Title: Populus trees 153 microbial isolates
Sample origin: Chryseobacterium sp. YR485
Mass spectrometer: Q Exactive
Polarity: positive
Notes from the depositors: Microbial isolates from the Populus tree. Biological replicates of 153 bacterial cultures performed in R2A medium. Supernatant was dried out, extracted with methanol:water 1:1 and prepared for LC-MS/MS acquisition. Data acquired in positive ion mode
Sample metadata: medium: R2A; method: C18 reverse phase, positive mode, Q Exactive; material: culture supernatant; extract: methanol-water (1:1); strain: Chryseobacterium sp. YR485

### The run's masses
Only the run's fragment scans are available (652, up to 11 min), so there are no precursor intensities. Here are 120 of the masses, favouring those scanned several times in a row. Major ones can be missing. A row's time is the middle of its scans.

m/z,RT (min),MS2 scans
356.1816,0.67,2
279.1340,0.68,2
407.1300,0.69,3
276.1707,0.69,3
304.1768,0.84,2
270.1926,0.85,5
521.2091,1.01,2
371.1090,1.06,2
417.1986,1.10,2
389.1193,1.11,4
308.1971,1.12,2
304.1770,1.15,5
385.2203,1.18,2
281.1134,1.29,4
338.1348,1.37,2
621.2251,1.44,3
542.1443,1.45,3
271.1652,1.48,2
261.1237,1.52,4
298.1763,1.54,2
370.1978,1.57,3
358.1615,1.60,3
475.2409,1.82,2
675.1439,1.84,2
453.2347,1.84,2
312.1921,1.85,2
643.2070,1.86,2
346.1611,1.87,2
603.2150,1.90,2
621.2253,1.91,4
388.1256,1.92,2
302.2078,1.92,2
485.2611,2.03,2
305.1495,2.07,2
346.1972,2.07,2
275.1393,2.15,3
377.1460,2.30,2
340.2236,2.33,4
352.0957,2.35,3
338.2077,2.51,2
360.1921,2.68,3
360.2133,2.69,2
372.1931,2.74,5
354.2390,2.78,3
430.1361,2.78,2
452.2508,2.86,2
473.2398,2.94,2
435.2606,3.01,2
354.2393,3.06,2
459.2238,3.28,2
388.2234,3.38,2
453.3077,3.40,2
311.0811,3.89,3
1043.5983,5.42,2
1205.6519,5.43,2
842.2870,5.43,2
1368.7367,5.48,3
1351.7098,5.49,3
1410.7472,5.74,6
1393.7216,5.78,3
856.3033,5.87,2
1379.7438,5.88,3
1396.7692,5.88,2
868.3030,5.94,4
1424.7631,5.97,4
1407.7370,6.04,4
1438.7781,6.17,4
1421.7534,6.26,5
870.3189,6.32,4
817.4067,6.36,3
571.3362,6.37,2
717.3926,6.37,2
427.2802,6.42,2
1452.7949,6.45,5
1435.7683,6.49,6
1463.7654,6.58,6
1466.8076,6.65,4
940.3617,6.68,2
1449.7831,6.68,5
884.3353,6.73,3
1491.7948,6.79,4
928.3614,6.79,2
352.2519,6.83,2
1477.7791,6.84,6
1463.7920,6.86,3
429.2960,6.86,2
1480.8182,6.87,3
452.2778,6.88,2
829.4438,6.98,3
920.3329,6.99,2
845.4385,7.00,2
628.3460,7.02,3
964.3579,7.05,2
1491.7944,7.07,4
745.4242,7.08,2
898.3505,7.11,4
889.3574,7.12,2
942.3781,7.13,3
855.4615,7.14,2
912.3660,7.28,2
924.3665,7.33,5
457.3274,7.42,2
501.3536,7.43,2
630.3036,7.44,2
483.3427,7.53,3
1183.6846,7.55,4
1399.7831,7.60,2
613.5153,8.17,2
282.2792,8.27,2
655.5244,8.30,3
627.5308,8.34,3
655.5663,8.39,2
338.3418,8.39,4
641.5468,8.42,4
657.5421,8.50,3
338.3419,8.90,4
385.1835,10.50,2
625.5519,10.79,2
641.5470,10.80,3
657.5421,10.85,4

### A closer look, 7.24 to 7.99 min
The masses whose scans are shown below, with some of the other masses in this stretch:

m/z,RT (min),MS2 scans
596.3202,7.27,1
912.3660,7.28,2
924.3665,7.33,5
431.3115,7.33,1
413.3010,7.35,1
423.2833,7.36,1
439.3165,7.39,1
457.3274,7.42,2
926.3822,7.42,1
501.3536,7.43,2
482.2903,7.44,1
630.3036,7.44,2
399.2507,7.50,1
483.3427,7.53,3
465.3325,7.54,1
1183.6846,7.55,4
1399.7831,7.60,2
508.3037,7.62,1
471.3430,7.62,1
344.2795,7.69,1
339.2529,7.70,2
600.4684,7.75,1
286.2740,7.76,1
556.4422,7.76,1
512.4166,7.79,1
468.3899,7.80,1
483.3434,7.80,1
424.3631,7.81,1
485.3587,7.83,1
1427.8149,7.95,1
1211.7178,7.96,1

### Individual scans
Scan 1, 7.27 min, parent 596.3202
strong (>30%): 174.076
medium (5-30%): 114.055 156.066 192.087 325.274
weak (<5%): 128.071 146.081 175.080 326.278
Fragments with one fitting formula: 174.076 C7H12NO4+, 156.066 C7H10NO3+, 114.055 C5H8NO2+. No formula scored well. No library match.

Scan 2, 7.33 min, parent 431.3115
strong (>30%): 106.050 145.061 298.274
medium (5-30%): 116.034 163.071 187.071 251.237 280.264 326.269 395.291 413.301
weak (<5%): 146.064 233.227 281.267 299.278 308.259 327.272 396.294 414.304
Likely formula C22H42N2O6 ([M+H]+, ion C22H43N2O6+). Estimated probability 0.97.
Peak formulas, by exact mass: m/z 106.050 C3H8NO3+ | m/z 116.034 C4H6NO3+ | m/z 145.061 C5H9N2O3+ | m/z 163.071 C5H11N2O4+ | m/z 187.071 C7H11N2O4+ | m/z 233.227 C17H29+ | m/z 251.237 C17H31O+ | m/z 280.264 C18H34NO+ | m/z 298.274 C18H36NO2+ | m/z 326.269 C19H36NO3+ | m/z 395.291 C22H39N2O4+ (2 H2O lost) | m/z 413.301 C22H41N2O5+ (H2O lost)

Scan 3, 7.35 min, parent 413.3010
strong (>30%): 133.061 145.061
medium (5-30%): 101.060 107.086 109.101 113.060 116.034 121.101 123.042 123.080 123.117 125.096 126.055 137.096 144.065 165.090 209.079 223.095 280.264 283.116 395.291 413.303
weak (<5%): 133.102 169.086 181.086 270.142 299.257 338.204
Appears at about the same time as scan 2, and together they fit one molecule, C22H42N2O6, as [M+H]+ there and [M+H-H2O]+ here. So this ion is probably C22H41N2O5+.
Peak formulas, by exact mass: m/z 101.060 C5H9O2+ | m/z 107.086 C8H11+ | m/z 109.101 C8H13+ | m/z 113.060 C6H9O2+ | m/z 116.034 C4H6NO3+ | m/z 121.101 C9H13+ | m/z 123.080 C8H11O+ | m/z 123.117 C9H15+ | m/z 125.096 C8H13O+ | m/z 126.055 C6H8NO2+ | m/z 133.061 C4H9N2O3+ | m/z 133.102 C10H13+ | m/z 137.096 C9H13O+ | m/z 144.065 C6H10NO3+ | m/z 145.061 C5H9N2O3+ | m/z 165.090 C10H13O2+ | m/z 169.086 C9H13O3+ | m/z 181.086 C10H13O3+ | m/z 280.264 C18H34NO+ | m/z 299.257 C18H35O3+ | m/z 395.291 C22H39N2O4+ (H2O lost) | m/z 413.303 precursor

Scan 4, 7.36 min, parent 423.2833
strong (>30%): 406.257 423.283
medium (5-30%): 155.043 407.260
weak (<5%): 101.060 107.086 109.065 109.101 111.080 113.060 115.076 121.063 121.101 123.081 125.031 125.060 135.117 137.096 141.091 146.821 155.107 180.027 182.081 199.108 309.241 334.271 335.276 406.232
Likely formula C21H40N2O5 ([M+Na]+, ion C21H40N2NaO5+). Estimated probability 0.99. Class: Carboxylic acids and derivatives.
Candidates for C21H40N2O5 [M+Na]+, with the chance of each: CCCCCCCCCCCCCCC(O)CC(=O)NC(CC(N)=O)C(=O)O (in silico), p=0.08 | other, p=0.92
Peak formulas, by exact mass: m/z 101.060 C5H9O2+ | m/z 109.065 C7H9O+ | m/z 109.101 C8H13+ | m/z 113.060 C6H9O2+ | m/z 121.101 C9H13+ | m/z 123.081 C8H11O+ | m/z 137.096 C9H13O+ | m/z 155.043 C4H8N2NaO3+ | m/z 199.108 C9H15N2O3+ | m/z 309.241 C17H34NaO3+ | m/z 334.271 C19H37NNaO2+ (C2H3NO3 lost) | m/z 406.257 C21H37NNaO5+ (NH3 lost) | m/z 423.283 precursor

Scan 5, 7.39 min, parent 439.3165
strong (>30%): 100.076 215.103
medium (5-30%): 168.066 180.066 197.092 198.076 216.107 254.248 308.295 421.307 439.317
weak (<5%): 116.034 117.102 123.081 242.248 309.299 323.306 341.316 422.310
Tentative composition C24H43N2O5+. Estimated probability 0.53.
Peak formulas, by exact mass: m/z 100.076 C5H10NO+ | m/z 168.066 C8H10NO3+ | m/z 180.066 C9H10NO3+ | m/z 197.092 C9H13N2O3+ | m/z 198.076 C9H12NO4+ | m/z 215.103 C9H15N2O4+ | m/z 242.248 C15H32NO+ | m/z 254.248 C16H32NO+ | m/z 308.295 C20H38NO+ | m/z 421.307 C24H41N2O4+ (H2O lost) | m/z 439.317 precursor

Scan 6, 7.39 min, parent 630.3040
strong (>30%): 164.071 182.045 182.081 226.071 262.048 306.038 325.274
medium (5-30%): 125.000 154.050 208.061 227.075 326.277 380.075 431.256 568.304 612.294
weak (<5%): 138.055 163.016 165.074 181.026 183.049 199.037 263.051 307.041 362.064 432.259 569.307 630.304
Candidate ion formulas, none certain: C30H49NO11P+, score 0.84; C35H45NNaO8+, score 0.13. Under C30H49NO11P+: assigned ions: 612.294 C30H47NO10P+, 568.304 C29H47NO8P+, 431.256 C22H40O6P+, 380.075 C13H19NO10P+, 325.274 C20H37O3+, 306.038 C10H13NO8P+, 262.048 C9H13NO6P+, 226.071 C10H12NO5+, 208.061 C10H10NO4+, 182.081 C9H12NO3+, 182.045 C8H8NO4+, 164.071 C9H10NO2+, 163.016 C5H8O4P+, 154.050 C7H8NO3+, 138.055 C7H8NO2+, 125.000 C2H6O4P+. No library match.

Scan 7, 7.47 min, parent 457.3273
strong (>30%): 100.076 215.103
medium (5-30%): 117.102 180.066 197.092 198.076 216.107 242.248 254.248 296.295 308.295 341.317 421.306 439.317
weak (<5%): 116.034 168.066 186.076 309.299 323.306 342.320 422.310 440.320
Likely formula C24H44N2O6 ([M+H]+, ion C24H45N2O6+). Estimated probability 0.82.
Peak formulas, by exact mass: m/z 100.076 C5H10NO+ | m/z 117.102 C5H13N2O+ | m/z 168.066 C8H10NO3+ | m/z 180.066 C9H10NO3+ | m/z 197.092 C9H13N2O3+ | m/z 198.076 C9H12NO4+ | m/z 215.103 C9H15N2O4+ | m/z 242.248 C15H32NO+ | m/z 254.248 C16H32NO+ | m/z 296.295 C19H38NO+ | m/z 308.295 C20H38NO+ | m/z 341.317 C20H41N2O2+ | m/z 421.306 C24H41N2O4+ (2 H2O lost) | m/z 439.317 C24H43N2O5+ (H2O lost)

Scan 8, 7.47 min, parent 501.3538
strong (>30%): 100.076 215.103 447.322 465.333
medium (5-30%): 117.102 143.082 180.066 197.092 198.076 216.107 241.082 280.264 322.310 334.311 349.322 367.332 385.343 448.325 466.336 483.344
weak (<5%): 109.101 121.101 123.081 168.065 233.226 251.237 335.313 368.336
Likely formula C26H48N2O7 ([M+H]+, ion C26H49N2O7+). Estimated probability 0.87.
Peak formulas, by exact mass: m/z 100.076 C5H10NO+ | m/z 117.102 C5H13N2O+ | m/z 123.081 C8H11O+ | m/z 143.082 C6H11N2O2+ | m/z 180.066 C9H10NO3+ | m/z 197.092 C9H13N2O3+ | m/z 198.076 C9H12NO4+ | m/z 215.103 C9H15N2O4+ | m/z 241.082 C10H13N2O5+ | m/z 280.264 C18H34NO+ | m/z 322.310 C21H40NO+ | m/z 334.311 C22H40NO+ | m/z 349.322 C22H41N2O+ | m/z 367.332 C22H43N2O2+ | m/z 385.343 C22H45N2O3+ | m/z 447.322 C26H43N2O4+ (3 H2O lost) | m/z 465.333 C26H45N2O5+ (2 H2O lost) | m/z 483.344 C26H47N2O6+ (H2O lost)

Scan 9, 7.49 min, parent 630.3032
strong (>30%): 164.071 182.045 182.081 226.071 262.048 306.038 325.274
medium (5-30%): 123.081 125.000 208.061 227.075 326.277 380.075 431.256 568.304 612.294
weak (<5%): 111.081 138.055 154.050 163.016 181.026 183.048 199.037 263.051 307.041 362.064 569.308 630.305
Candidate ion formulas, none certain: C30H49NO11P+, score 0.88. Under C30H49NO11P+: fragment formulas: 612.294 C30H47NO10P+, 568.304 C29H47NO8P+, 431.256 C22H40O6P+, 380.075 C13H19NO10P+, 362.064 C13H17NO9P+, 325.274 C20H37O3+, 306.038 C10H13NO8P+, 262.048 C9H13NO6P+, 226.071 C10H12NO5+, 208.061 C10H10NO4+, 182.081 C9H12NO3+, 182.045 C8H8NO4+, 164.071 C9H10NO2+, 163.016 C5H8O4P+, 154.050 C7H8NO3+, 138.055 C7H8NO2+, 125.000 C2H6O4P+, 123.081 C8H11O+. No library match.

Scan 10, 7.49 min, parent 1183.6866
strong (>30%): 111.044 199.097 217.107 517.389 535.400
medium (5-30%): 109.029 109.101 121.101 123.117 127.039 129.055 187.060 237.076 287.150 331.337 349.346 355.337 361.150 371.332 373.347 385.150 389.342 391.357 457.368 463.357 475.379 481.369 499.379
[M+H]+ of C58H102O24; a weak lead is CCCCCCCCCCCC(=O)OC1C(OC2C(C)OC3OC4C(OC(CCCCC)CCCCCCCCCC(=O)OC3C2O)OC(C)C(O)C4O)OC(C)C(OC2OC(C)C(O)C(O)C2O)C1OC1OC(CO)C(O)C(O)C1O or something close to it. Estimated probability 0.50.
Peak formulas, by exact mass: m/z 109.029 C6H5O2+ | m/z 109.101 C8H13+ | m/z 111.044 C6H7O2+ | m/z 121.101 C9H13+ | m/z 123.117 C9H15+ | m/z 127.039 C6H7O3+ | m/z 129.055 C6H9O3+ | m/z 187.060 C8H11O5+ | m/z 199.097 C10H15O4+ | m/z 217.107 C10H17O5+ | m/z 237.076 C12H13O5+ | m/z 287.150 C14H23O6+ | m/z 331.337 C24H43+ | m/z 349.346 C24H45O+ | m/z 355.337 C26H43+ | m/z 361.150 C16H25O9+ | m/z 371.332 C26H43O+ | m/z 373.347 C26H45O+ | m/z 385.150 C18H25O9+ | m/z 389.342 C26H45O2+ | m/z 391.357 C26H47O2+ | m/z 457.368 C30H49O3+ | m/z 463.357 C32H47O2+ | m/z 475.379 C30H51O4+ | m/z 481.369 C32H49O3+ | m/z 499.379 C32H51O4+ | m/z 517.389 C32H53O5+

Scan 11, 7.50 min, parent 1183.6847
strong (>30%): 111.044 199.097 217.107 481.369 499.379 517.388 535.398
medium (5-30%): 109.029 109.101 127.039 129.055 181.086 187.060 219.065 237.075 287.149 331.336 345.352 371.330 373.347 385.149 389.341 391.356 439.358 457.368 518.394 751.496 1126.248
Likely formula C58H102O24 ([M+H]+, ion C58H103O24+). Estimated probability 0.85.
Peak formulas, by exact mass: m/z 109.029 C6H5O2+ | m/z 109.101 C8H13+ | m/z 111.044 C6H7O2+ | m/z 127.039 C6H7O3+ | m/z 129.055 C6H9O3+ | m/z 181.086 C10H13O3+ | m/z 187.060 C8H11O5+ | m/z 199.097 C10H15O4+ | m/z 217.107 C10H17O5+ | m/z 219.065 C12H11O4+ | m/z 237.075 C12H13O5+ | m/z 287.149 C14H23O6+ | m/z 331.336 C24H43+ | m/z 345.352 C25H45+ | m/z 371.330 C26H43O+ | m/z 373.347 C26H45O+ | m/z 385.149 C18H25O9+ | m/z 389.341 C26H45O2+ | m/z 439.358 C30H47O2+ | m/z 457.368 C30H49O3+ | m/z 481.369 C32H49O3+ | m/z 499.379 C32H51O4+ | m/z 517.388 C32H53O5+

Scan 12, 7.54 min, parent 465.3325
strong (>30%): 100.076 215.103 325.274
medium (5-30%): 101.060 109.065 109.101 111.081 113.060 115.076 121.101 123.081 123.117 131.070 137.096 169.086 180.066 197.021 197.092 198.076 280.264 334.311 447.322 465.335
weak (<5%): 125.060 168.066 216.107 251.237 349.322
Tentative composition C26H45N2O5+. Estimated probability 0.79.
Peak formulas, by exact mass: m/z 100.076 C5H10NO+ | m/z 101.060 C5H9O2+ | m/z 109.065 C7H9O+ | m/z 109.101 C8H13+ | m/z 111.081 C7H11O+ | m/z 113.060 C6H9O2+ | m/z 115.076 C6H11O2+ | m/z 121.101 C9H13+ | m/z 123.081 C8H11O+ | m/z 123.117 C9H15+ | m/z 125.060 C7H9O2+ | m/z 131.070 C6H11O3+ | m/z 137.096 C9H13O+ | m/z 169.086 C9H13O3+ | m/z 180.066 C9H10NO3+ | m/z 197.092 C9H13N2O3+ | m/z 198.076 C9H12NO4+ | m/z 215.103 C9H15N2O4+ | m/z 251.237 C17H31O+ | m/z 280.264 C18H34NO+ | m/z 325.274 C20H37O3+ | m/z 334.311 C22H40NO+ | m/z 447.322 C26H43N2O4+ (H2O lost) | m/z 465.335 precursor

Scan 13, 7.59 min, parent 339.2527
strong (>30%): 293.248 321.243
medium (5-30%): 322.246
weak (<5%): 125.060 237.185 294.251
Likely formula C20H34O4 ([M+H]+, ion C20H35O4+). Estimated probability 0.99.
Candidates for C20H34O4 [M+H]+, with the chance of each: 3-(1-hydroxydodecylidene)-6-propyloxane-2,4-dione, CCCCCCCCCCCC(O)=C1C(=O)CC(CCC)OC1=O, p=0.32 | 3,4-dihydroxy-2-tetradecanoylcyclohex-2-en-1-one, CCCCCCCCCCCCCC(=O)C1=C(O)C(O)CCC1=O, p=0.09 | 3-(1-hydroxybutylidene)-6-undecyloxane-2,4-dione, CCCCCCCCCCCC1CC(=O)C(=C(O)CCC)C(=O)O1, p=0.05 | other, p=0.54
Peak formulas, by exact mass: m/z 293.248 C19H33O2+ (CH2O2 lost) | m/z 321.243 C20H33O3+ (H2O lost)

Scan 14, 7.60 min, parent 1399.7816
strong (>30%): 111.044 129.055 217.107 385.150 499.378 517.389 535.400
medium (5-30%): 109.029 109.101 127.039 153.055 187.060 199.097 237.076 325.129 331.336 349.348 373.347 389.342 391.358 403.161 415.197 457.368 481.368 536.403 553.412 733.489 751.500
Fragments with one fitting formula: 153.055 C8H9O3+, 129.055 C6H9O3+, 127.039 C6H7O3+, 111.044 C6H7O2+, 109.101 C8H13+, 109.029 C6H5O2+. No formula scored well. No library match.

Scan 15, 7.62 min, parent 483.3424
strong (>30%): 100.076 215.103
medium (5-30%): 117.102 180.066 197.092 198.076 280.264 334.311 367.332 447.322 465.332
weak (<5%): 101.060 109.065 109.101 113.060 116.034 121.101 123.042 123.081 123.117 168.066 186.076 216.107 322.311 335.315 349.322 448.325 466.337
Composition C26H47N2O6+; not identified further. Estimated probability 0.96.
Peak formulas, by exact mass: m/z 100.076 C5H10NO+ | m/z 117.102 C5H13N2O+ | m/z 123.081 C8H11O+ | m/z 168.066 C8H10NO3+ | m/z 180.066 C9H10NO3+ | m/z 197.092 C9H13N2O3+ | m/z 198.076 C9H12NO4+ | m/z 215.103 C9H15N2O4+ | m/z 280.264 C18H34NO+ | m/z 334.311 C22H40NO+ | m/z 367.332 C22H43N2O2+ | m/z 447.322 C26H43N2O4+ (2 H2O lost) | m/z 465.332 C26H45N2O5+ (H2O lost)

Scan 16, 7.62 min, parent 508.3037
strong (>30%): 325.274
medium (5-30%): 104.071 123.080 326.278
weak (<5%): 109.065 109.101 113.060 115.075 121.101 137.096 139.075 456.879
Tentative composition C24H47NO8P+. Estimated probability 0.51.
Peak formulas, by exact mass: m/z 104.071 C4H10NO2+ | m/z 113.060 C6H9O2+ | m/z 123.080 C8H11O+ | m/z 325.274 C20H37O3+

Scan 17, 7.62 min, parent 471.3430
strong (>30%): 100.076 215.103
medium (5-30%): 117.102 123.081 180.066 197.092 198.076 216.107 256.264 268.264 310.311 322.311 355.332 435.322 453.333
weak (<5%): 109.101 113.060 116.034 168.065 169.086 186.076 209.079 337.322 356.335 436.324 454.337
Likely formula C25H46N2O6 ([M+H]+, ion C25H47N2O6+). Estimated probability 0.93.
Peak formulas, by exact mass: m/z 100.076 C5H10NO+ | m/z 117.102 C5H13N2O+ | m/z 123.081 C8H11O+ | m/z 168.065 C8H10NO3+ | m/z 180.066 C9H10NO3+ | m/z 197.092 C9H13N2O3+ | m/z 198.076 C9H12NO4+ | m/z 215.103 C9H15N2O4+ | m/z 256.264 C16H34NO+ | m/z 268.264 C17H34NO+ | m/z 310.311 C20H40NO+ | m/z 322.311 C21H40NO+ | m/z 355.332 C21H43N2O2+ | m/z 435.322 C25H43N2O4+ (2 H2O lost) | m/z 453.333 C25H45N2O5+ (H2O lost)

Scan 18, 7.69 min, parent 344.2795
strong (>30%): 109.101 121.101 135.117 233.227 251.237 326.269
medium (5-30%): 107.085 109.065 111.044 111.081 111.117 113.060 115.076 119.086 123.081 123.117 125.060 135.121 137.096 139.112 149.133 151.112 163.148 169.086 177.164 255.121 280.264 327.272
Composition C19H38NO4+; not identified further. Estimated probability 1.00.
Peak formulas, by exact mass: m/z 107.085 C8H11+ | m/z 109.065 C7H9O+ | m/z 109.101 C8H13+ | m/z 111.044 C6H7O2+ | m/z 111.081 C7H11O+ | m/z 111.117 C8H15+ | m/z 113.060 C6H9O2+ | m/z 115.076 C6H11O2+ | m/z 119.086 C9H11+ | m/z 121.101 C9H13+ | m/z 123.081 C8H11O+ | m/z 123.117 C9H15+ | m/z 125.060 C7H9O2+ | m/z 135.117 C10H15+ | m/z 137.096 C9H13O+ | m/z 139.112 C9H15O+ | m/z 149.133 C11H17+ | m/z 151.112 C10H15O+ | m/z 163.148 C12H19+ | m/z 169.086 C9H13O3+ | m/z 177.164 C13H21+ | m/z 233.227 C17H29+ | m/z 251.237 C17H31O+ (C2H7NO3 lost) | m/z 280.264 C18H34NO+ (CH2O2 + H2O lost) | m/z 326.269 C19H36NO3+ (H2O lost)

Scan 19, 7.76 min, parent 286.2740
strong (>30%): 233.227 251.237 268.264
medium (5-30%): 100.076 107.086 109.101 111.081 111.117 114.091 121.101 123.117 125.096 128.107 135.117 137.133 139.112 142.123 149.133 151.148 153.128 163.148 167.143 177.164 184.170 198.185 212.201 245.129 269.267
Likely formula C17H35NO2 ([M+H]+, ion C17H36NO2+). Estimated probability 0.72.
Candidates for C17H35NO2 [M+H]+, with the chance of each: 17-hydroxyheptadecanamide, NC(=O)CCCCCCCCCCCCCCCCO, p=0.31 | 11-hydroxyheptadecanamide, CCCCCCC(O)CCCCCCCCCC(N)=O, p=0.03 | 3-hydroxyheptadecanamide, CCCCCCCCCCCCCCC(O)CC(N)=O (in silico), p=0.03 | other, p=0.63
Peak formulas, by exact mass: m/z 100.076 C5H10NO+ | m/z 107.086 C8H11+ | m/z 109.101 C8H13+ | m/z 111.081 C7H11O+ | m/z 111.117 C8H15+ | m/z 114.091 C6H12NO+ | m/z 121.101 C9H13+ | m/z 123.117 C9H15+ | m/z 125.096 C8H13O+ | m/z 128.107 C7H14NO+ | m/z 135.117 C10H15+ | m/z 137.133 C10H17+ | m/z 139.112 C9H15O+ | m/z 142.123 C8H16NO+ | m/z 149.133 C11H17+ | m/z 151.148 C11H19+ | m/z 153.128 C10H17O+ | m/z 184.170 C11H22NO+ | m/z 198.185 C12H24NO+ (C5H12O lost) | m/z 212.201 C13H26NO+ (C4H10O lost) | m/z 233.227 C17H29+ (2 H2O + NH3 lost) | m/z 251.237 C17H31O+ (H2O + NH3 lost) | m/z 268.264 C17H34NO+ (H2O lost)

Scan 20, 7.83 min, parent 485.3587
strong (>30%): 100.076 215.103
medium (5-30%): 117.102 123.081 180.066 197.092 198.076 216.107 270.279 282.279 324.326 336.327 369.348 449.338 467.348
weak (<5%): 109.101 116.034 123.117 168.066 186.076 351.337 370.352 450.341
Likely formula C26H48N2O6 ([M+H]+, ion C26H49N2O6+). Estimated probability 0.84.
Peak formulas, by exact mass: m/z 100.076 C5H10NO+ | m/z 117.102 C5H13N2O+ | m/z 123.081 C8H11O+ | m/z 168.066 C8H10NO3+ | m/z 180.066 C9H10NO3+ | m/z 197.092 C9H13N2O3+ | m/z 198.076 C9H12NO4+ | m/z 215.103 C9H15N2O4+ | m/z 270.279 C17H36NO+ | m/z 282.279 C18H36NO+ | m/z 324.326 C21H42NO+ | m/z 336.327 C22H42NO+ | m/z 369.348 C22H45N2O2+ | m/z 449.338 C26H45N2O4+ (2 H2O lost) | m/z 467.348 C26H47N2O5+ (H2O lost)

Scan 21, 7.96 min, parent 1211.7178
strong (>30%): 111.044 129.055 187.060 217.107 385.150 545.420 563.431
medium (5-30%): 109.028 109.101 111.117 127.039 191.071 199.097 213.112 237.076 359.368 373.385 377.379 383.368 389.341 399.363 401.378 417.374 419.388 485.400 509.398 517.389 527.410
Fragments with one fitting formula: 129.055 C6H9O3+, 127.039 C6H7O3+, 111.117 C8H15+, 111.044 C6H7O2+, 109.101 C8H13+, 109.028 C6H5O2+. No formula scored well. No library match.

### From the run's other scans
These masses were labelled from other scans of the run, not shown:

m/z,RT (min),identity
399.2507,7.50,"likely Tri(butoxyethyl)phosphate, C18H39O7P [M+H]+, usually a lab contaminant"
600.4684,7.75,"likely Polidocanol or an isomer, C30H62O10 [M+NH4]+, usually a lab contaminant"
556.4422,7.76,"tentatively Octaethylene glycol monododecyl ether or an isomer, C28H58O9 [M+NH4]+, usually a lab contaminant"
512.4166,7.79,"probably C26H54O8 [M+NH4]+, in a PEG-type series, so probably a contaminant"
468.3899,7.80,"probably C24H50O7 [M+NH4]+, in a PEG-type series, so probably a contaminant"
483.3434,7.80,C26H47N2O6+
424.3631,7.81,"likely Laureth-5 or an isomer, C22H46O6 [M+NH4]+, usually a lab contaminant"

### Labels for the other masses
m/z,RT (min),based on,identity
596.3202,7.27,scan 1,unlabelled
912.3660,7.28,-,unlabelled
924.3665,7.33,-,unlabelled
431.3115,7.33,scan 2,probably C22H42N2O6 [M+H]+
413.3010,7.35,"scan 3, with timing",probably [M+H-H2O]+ of the molecule that gives 431.3115 (C22H42N2O6)
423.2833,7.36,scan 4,probably C21H40N2O5 [M+Na]+
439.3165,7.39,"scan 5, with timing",probably [M+H-H2O]+ of the molecule that gives 457.3274 (C24H44N2O6)
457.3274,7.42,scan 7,probably C24H44N2O6 [M+H]+
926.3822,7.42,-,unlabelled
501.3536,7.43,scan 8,probably C26H48N2O7 [M+H]+
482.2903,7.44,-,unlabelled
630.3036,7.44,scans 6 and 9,unlabelled
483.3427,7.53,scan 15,C26H47N2O6+
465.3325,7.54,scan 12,tentatively C26H45N2O5+
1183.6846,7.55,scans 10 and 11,"tentatively CCCCCCCCCCCC(=O)OC1C(OC2C(C)OC3OC4C(OC(CCCCC)CCCCCCCCCC(=O)OC3C2O)OC(C)C(O)C4O)OC(C)C(OC2OC(C)C(O)C(O)C2O)C1OC1OC(CO)C(O)C(O)C1O or an isomer, C58H102O24 [M+H]+"
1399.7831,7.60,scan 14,unlabelled
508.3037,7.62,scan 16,tentatively C24H47NO8P+
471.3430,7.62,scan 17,probably C25H46N2O6 [M+H]+
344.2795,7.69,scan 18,C19H38NO4+
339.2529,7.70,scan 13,probably C20H34O4 [M+H]+
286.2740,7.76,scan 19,probably C17H35NO2 [M+H]+
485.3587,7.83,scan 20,probably C26H48N2O6 [M+H]+
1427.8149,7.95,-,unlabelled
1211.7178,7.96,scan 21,unlabelled

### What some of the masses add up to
- At 7.33 min, 2 masses probably come from one molecule, C22H42N2O6: 431.3115 [M+H]+ and 413.3010 [M+H-H2O]+.
- At 7.42 min, 2 masses probably come from one molecule, C24H44N2O6: 457.3274 [M+H]+ and 439.3165 [M+H-H2O]+.